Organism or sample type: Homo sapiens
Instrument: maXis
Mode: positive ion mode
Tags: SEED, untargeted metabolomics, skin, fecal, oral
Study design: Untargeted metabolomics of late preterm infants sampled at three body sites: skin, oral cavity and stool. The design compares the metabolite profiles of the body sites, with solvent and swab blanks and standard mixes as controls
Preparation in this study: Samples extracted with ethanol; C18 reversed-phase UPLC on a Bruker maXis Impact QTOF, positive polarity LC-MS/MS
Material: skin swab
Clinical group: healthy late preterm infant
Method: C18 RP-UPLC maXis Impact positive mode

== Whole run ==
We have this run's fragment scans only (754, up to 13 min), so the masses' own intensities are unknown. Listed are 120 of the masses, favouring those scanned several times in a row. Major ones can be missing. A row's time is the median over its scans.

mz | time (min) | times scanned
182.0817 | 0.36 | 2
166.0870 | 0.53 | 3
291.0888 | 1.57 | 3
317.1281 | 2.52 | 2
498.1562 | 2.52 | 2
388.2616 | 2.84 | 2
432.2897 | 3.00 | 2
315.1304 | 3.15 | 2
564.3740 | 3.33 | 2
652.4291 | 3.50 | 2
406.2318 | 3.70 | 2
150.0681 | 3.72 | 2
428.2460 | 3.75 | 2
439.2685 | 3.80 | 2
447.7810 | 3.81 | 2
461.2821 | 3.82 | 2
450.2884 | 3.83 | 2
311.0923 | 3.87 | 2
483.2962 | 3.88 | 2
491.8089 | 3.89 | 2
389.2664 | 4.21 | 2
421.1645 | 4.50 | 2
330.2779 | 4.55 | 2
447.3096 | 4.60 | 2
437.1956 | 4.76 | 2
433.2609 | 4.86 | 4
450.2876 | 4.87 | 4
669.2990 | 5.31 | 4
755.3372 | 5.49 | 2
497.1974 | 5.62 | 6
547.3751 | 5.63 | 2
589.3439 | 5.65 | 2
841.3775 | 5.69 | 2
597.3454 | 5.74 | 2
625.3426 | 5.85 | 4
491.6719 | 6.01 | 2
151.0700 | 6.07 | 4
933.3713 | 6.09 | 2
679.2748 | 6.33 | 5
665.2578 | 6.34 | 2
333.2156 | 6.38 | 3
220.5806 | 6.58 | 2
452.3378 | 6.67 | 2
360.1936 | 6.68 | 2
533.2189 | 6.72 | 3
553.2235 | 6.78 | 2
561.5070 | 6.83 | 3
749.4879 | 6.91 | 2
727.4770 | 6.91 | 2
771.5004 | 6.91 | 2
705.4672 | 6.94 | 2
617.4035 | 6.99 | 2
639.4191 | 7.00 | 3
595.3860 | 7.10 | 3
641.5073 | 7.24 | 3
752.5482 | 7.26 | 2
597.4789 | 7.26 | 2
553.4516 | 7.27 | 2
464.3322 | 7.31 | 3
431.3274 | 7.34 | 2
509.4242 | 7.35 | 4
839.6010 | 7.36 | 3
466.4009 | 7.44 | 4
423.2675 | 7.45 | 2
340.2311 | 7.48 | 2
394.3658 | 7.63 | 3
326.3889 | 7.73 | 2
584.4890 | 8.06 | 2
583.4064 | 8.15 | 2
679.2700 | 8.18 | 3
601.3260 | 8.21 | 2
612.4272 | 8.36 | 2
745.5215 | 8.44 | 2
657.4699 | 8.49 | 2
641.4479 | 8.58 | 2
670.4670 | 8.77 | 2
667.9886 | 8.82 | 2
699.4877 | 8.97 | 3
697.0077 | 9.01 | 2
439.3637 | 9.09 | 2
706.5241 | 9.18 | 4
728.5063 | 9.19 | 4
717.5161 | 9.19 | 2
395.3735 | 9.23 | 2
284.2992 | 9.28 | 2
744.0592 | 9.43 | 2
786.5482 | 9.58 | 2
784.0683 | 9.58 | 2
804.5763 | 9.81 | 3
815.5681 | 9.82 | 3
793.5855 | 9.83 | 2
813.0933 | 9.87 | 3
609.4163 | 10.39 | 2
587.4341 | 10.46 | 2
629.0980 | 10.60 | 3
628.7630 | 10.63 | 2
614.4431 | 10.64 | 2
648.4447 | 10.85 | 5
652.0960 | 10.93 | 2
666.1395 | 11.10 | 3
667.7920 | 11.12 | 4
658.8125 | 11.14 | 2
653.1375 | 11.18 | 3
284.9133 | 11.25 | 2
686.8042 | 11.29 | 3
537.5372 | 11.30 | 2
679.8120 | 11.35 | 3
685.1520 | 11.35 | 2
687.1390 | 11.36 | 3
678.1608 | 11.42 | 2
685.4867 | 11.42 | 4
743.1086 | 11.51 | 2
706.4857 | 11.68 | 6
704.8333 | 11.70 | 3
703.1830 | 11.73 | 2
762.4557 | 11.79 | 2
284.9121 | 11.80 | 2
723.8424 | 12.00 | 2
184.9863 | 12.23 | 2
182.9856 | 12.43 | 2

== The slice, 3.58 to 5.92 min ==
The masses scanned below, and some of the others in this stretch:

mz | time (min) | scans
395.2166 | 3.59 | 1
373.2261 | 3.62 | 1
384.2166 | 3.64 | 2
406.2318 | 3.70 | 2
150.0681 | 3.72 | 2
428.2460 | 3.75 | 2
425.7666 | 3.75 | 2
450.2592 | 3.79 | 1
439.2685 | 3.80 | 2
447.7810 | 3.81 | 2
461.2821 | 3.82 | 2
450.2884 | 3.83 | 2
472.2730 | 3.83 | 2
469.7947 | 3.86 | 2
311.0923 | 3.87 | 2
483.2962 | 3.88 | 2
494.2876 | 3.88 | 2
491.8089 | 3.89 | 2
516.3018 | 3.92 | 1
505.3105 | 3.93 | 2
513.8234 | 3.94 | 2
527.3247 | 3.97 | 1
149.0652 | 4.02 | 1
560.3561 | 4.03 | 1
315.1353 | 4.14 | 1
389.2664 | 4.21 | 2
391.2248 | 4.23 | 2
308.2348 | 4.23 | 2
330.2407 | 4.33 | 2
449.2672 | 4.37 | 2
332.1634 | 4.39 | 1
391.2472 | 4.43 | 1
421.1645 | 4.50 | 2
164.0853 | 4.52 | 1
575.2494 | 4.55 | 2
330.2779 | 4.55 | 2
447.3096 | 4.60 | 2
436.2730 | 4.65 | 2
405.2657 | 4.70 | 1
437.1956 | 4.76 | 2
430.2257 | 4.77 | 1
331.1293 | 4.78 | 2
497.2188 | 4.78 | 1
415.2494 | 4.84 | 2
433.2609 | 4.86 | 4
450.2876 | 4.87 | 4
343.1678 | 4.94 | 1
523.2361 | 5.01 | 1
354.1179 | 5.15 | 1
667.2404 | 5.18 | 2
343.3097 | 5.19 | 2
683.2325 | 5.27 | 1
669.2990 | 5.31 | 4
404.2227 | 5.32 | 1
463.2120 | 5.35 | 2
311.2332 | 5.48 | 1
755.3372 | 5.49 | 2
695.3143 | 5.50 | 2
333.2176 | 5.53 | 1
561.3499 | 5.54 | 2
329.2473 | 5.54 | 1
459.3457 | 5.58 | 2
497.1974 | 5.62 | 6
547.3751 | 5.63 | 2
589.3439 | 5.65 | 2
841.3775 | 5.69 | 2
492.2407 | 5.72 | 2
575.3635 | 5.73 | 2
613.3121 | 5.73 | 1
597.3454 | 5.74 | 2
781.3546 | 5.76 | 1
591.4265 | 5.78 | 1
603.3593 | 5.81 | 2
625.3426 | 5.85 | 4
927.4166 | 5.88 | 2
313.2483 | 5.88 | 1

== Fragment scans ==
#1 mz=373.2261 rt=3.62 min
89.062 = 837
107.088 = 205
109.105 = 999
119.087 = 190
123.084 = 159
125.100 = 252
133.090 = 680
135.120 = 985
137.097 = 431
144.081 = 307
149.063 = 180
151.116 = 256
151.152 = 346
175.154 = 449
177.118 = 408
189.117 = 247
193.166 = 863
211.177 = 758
Mass differences fit C6H12O6 to 193.166. By mass alone: 89.062 C4H9O2+. Possible markers: 89.062 (polyethylene glycol unit). No formula scored well. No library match.

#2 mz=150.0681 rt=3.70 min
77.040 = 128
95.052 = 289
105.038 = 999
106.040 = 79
Best ion formula, uncertain: C7H8N3O+. This scan alone may not settle the call. Some main peaks are unassigned, so the spectrum may be mixed.

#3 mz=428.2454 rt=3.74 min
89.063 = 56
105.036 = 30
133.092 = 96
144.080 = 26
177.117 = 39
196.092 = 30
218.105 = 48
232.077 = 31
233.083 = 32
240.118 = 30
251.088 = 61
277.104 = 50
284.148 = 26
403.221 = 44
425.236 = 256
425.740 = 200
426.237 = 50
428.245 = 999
Best ion formula, uncertain: C23H35NNaO5+. This ion alone may not settle the call.

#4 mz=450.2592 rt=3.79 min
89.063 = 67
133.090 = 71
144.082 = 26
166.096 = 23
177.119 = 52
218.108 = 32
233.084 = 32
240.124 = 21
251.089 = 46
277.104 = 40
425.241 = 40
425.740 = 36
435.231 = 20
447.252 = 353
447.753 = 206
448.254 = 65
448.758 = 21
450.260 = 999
Best ion formula, uncertain: C21H37N3NaO6+. This ion alone may not settle the call.

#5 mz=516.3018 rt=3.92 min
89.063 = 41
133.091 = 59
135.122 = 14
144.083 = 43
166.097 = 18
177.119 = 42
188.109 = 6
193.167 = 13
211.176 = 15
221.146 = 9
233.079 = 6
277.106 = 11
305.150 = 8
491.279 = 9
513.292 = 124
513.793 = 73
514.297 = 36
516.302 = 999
Composition C26H46NO7S+; not identified further. This scan alone may not settle the call.

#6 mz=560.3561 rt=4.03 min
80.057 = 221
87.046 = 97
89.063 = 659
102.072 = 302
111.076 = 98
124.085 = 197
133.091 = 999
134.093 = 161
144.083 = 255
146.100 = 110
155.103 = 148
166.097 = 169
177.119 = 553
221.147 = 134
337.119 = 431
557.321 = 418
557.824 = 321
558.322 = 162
By mass alone: 87.046 C4H7O2+. No formula scored well. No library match.

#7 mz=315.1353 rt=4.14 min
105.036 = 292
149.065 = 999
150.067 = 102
Best ion formula, uncertain: C16H24ClO4+. This ion alone may not settle the call. Some main peaks are unassigned, so the spectrum may be mixed.

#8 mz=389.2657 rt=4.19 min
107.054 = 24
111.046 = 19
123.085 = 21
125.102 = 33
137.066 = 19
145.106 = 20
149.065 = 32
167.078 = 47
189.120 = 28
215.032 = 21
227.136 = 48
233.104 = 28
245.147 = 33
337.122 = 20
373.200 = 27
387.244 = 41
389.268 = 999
Best ion formula, uncertain: C24H37O4+. This scan alone may not settle the call.

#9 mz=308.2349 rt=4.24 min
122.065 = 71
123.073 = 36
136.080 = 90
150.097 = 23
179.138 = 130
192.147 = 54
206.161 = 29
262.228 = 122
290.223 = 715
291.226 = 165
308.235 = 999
Mass differences fit H2O to 290.223, CH2O2 to 262.228. Ranked ion formulas (unconfirmed): C17H30N3O2+, score 0.39. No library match.

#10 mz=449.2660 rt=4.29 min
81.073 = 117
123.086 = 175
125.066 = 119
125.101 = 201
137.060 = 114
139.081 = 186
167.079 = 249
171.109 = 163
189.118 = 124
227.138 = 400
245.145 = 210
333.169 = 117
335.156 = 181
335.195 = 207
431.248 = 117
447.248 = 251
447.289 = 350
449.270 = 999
No formula scored well. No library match.

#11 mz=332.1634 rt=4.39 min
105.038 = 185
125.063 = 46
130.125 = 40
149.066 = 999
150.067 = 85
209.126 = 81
Best ion formula, uncertain: C16H27ClNO4+. This scan alone may not settle the call. Some main peaks are unassigned, so the spectrum may be mixed.

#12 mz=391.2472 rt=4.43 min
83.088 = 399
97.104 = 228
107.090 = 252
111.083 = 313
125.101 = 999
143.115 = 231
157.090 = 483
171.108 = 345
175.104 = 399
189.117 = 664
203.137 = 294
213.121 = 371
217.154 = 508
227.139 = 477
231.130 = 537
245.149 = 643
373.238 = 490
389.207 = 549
Mass differences fit H2O to 373.238. Best ion formula, uncertain: C21H36NaO5+. This ion alone may not settle the call. Some main peaks are unassigned, so the spectrum may be mixed.

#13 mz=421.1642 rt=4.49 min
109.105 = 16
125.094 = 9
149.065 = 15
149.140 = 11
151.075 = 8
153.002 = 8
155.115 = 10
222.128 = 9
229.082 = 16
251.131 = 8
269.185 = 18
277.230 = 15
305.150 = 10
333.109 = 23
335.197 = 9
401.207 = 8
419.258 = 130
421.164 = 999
Best ion formula, uncertain: C23H26NaO6+. This ion alone may not settle the call.

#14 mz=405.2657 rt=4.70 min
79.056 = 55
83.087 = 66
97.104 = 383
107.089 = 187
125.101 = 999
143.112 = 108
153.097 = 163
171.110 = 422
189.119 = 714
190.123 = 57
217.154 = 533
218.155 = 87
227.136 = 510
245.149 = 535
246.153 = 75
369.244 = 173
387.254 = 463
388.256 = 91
Mass differences fit H2O to 387.254, 2 H2O to 369.244. Best ion formula, uncertain: C24H37O5+. This scan alone may not settle the call. Some main peaks are unassigned, so the spectrum may be mixed.

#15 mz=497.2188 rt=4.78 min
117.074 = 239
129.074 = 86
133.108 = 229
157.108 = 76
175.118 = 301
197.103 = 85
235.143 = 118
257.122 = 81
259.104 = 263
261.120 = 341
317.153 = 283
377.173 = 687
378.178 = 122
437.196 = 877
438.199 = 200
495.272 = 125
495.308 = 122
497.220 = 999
Mass differences fit C2H4O2 to 437.196, C6H12O6 to 317.153. No formula scored well. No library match.

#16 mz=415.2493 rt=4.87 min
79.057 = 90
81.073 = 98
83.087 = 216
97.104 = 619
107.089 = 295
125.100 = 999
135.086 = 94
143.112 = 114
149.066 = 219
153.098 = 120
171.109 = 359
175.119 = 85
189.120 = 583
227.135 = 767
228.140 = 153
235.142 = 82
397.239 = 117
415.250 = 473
Mass differences fit H2O to 397.239. Best ion formula, uncertain: C23H36NaO5+. This ion alone may not settle the call. Some main peaks are unassigned, so the spectrum may be mixed.

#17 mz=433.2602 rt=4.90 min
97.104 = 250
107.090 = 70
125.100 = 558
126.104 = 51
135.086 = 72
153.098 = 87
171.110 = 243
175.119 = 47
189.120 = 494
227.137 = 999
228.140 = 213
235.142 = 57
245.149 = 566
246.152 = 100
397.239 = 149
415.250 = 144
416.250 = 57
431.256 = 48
Mass differences fit H2O to 415.250, 2 H2O to 397.239. No formula scored well. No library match.

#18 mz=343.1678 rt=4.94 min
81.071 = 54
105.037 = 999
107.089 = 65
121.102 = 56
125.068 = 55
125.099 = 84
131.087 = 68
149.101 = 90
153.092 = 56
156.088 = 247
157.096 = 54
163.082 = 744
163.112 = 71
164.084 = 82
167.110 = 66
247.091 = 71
By mass alone: 121.102 C9H13+, 81.071 C6H9+. No formula scored well. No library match.

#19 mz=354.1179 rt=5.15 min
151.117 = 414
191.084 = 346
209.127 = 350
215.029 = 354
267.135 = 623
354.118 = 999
Likely metal adduct ion. This scan alone may not settle the call. Estimated probability 0.68.

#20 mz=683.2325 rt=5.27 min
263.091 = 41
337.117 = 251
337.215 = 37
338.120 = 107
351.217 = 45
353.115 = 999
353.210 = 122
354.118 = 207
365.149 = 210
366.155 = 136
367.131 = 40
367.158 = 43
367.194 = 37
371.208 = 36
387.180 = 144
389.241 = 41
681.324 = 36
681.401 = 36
Ranked ion formulas (unconfirmed): C35H39O14+, score 0.16. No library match.

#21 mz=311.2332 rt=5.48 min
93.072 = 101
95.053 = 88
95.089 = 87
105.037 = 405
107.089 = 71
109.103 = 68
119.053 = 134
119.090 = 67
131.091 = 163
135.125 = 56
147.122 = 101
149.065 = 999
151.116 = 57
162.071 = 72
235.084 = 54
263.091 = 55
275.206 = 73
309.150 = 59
By mass alone: 109.103 C8H13+, 93.072 C7H9+. No formula scored well. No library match.

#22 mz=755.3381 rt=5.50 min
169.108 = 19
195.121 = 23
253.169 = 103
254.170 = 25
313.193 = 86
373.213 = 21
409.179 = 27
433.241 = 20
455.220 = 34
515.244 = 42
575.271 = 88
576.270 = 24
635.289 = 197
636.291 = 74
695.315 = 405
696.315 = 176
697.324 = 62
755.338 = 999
Mass differences fit C2H4O2 to 695.315, C6H12O6 to 575.271. No formula scored well. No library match.

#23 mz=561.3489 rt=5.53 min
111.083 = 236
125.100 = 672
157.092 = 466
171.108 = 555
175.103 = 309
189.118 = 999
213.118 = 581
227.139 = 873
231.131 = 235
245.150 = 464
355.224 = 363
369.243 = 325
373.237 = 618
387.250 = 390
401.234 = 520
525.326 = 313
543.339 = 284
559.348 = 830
Mass differences fit H2O to 543.339, 2 H2O to 525.326. No formula scored well. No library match.

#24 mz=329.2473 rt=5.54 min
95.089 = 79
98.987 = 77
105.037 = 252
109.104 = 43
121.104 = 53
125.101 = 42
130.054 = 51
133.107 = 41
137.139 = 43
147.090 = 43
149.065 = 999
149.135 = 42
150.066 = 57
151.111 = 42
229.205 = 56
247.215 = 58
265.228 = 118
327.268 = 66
Composition C17H33N2O4+; not identified further. This scan alone may not settle the call. Some main peaks are unassigned, so the spectrum may be mixed.

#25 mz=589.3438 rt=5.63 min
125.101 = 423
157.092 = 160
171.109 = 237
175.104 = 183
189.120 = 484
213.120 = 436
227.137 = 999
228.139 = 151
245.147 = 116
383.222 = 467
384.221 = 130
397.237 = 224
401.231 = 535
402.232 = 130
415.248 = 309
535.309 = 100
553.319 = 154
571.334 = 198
Mass differences fit H2O to 571.334, 2 H2O to 553.319. No formula scored well. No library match.

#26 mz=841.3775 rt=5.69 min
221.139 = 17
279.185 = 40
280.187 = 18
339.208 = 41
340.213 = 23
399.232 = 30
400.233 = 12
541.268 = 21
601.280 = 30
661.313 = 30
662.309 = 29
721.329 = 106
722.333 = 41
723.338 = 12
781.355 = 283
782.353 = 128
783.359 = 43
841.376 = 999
Mass differences fit C2H4O2 to 781.355, C6H12O6 to 661.313. No formula scored well. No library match.

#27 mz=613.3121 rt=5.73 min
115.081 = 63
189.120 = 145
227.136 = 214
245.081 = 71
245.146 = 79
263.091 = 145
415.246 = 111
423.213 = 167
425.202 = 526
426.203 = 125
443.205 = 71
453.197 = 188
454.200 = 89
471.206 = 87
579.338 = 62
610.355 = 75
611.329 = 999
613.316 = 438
Best ion formula, uncertain: C29H48NaO12+. What was isolated is the M+2 isotope of that ion.

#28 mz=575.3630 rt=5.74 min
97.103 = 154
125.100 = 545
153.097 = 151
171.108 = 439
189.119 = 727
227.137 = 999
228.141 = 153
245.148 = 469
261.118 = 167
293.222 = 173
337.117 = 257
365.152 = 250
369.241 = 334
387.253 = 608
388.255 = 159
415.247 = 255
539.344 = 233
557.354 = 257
Mass differences fit H2O to 557.354, 2 H2O to 539.344. By mass alone: 97.103 C7H13+. Ranked ion formulas (unconfirmed): C31H51N4O4S+, score 0.11. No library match.

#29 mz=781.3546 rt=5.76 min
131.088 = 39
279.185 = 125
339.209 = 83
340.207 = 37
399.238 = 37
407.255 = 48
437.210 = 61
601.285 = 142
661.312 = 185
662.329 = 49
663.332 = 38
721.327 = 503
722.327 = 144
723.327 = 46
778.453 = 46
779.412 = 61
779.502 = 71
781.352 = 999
Mass differences fit C2H4O2 to 721.327, C6H12O6 to 601.285. No formula scored well. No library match.

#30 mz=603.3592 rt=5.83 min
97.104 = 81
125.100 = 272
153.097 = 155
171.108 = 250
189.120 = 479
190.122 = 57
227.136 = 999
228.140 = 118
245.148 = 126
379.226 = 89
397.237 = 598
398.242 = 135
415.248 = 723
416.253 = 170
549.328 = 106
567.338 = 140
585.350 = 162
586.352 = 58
Mass differences fit H2O to 585.350, 2 H2O to 567.338, 3 H2O to 549.328. No formula scored well. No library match.

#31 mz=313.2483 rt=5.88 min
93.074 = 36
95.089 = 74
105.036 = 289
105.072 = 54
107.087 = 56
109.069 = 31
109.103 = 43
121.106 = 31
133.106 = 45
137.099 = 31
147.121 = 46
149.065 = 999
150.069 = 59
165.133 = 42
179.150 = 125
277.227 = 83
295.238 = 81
Best ion formula, uncertain: C17H33N2O3+. This ion alone may not settle the call. Some main peaks are unassigned, so the spectrum may be mixed.

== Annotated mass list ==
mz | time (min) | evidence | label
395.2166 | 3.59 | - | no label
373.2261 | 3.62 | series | probably an ethoxylated polymer, in a series 44.026 Da apart in neutral mass
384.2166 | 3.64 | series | probably an ethoxylated polymer, in a series 44.026 Da apart in neutral mass
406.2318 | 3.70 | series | probably an ethoxylated polymer, in a series 44.026 Da apart in neutral mass
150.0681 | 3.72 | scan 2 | tentatively C7H8N3O+ (the spectrum may be mixed)
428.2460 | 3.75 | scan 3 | tentatively C23H35NNaO5+, in a PEG-type series, so probably a contaminant
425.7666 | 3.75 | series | probably an ethoxylated polymer, in a series 44.026 Da apart in neutral mass
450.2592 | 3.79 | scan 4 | tentatively C21H37N3NaO6+
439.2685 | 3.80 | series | probably an ethoxylated polymer, in a series 44.026 Da apart in neutral mass
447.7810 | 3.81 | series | probably an ethoxylated polymer, in a series 44.026 Da apart in neutral mass
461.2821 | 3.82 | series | probably an ethoxylated polymer, in a series 44.026 Da apart in neutral mass
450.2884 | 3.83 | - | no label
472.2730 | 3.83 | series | probably an ethoxylated polymer, in a series 44.026 Da apart in neutral mass
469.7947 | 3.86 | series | probably an ethoxylated polymer, in a series 44.026 Da apart in neutral mass
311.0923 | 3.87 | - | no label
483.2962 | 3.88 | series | probably an ethoxylated polymer, in a series 44.026 Da apart in neutral mass
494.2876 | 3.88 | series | probably an ethoxylated polymer, in a series 44.026 Da apart in neutral mass
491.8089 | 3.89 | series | probably an ethoxylated polymer, in a series 44.026 Da apart in neutral mass
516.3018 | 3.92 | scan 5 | probably C26H46NO7S+, in a PEG-type series, so probably a contaminant
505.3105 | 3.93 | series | probably an ethoxylated polymer, in a series 44.026 Da apart in neutral mass
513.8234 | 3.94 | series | probably an ethoxylated polymer, in a series 44.026 Da apart in neutral mass
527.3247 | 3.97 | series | probably an ethoxylated polymer, in a series 44.026 Da apart in neutral mass
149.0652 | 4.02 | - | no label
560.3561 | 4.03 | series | probably an ethoxylated polymer, in a series 44.026 Da apart in neutral mass
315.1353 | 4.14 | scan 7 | tentatively C16H24ClO4+ (the spectrum may be mixed)
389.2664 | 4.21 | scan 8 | tentatively C24H37O4+
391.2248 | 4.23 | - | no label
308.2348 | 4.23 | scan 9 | no label
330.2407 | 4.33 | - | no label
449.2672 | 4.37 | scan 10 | no label
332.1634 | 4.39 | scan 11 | tentatively C16H27ClNO4+ (the spectrum may be mixed)
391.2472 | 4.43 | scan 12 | tentatively C21H36NaO5+ (the spectrum may be mixed)
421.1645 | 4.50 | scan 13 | tentatively C23H26NaO6+
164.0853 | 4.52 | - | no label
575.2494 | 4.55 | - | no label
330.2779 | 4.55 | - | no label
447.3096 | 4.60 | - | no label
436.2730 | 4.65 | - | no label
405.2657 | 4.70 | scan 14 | tentatively C24H37O5+ (the spectrum may be mixed)
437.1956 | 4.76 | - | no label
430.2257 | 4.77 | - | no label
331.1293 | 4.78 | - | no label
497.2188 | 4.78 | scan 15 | no label
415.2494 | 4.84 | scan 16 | tentatively C23H36NaO5+ (the spectrum may be mixed)
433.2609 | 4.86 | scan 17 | no label
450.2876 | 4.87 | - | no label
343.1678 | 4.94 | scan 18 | no label
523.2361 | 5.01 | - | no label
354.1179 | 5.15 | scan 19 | probably a metal adduct ion
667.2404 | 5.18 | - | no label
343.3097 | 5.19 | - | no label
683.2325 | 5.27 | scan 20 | no label
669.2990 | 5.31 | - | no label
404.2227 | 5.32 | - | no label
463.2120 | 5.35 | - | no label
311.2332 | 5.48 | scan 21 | no label
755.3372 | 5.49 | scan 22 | no label
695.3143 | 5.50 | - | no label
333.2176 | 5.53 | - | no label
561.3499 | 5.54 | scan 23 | no label
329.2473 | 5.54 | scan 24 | probably C17H33N2O4+ (the spectrum may be mixed)
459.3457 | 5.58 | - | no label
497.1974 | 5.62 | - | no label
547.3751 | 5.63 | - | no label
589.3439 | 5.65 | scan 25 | no label
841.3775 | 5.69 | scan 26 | no label
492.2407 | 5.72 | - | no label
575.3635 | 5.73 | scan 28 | no label
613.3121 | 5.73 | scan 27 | perhaps an isotope peak of C29H48NaO12+
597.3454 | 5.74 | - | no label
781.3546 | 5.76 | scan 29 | no label
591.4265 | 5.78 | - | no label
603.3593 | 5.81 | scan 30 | no label
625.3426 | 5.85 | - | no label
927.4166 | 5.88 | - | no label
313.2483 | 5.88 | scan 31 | tentatively C17H33N2O3+ (the spectrum may be mixed)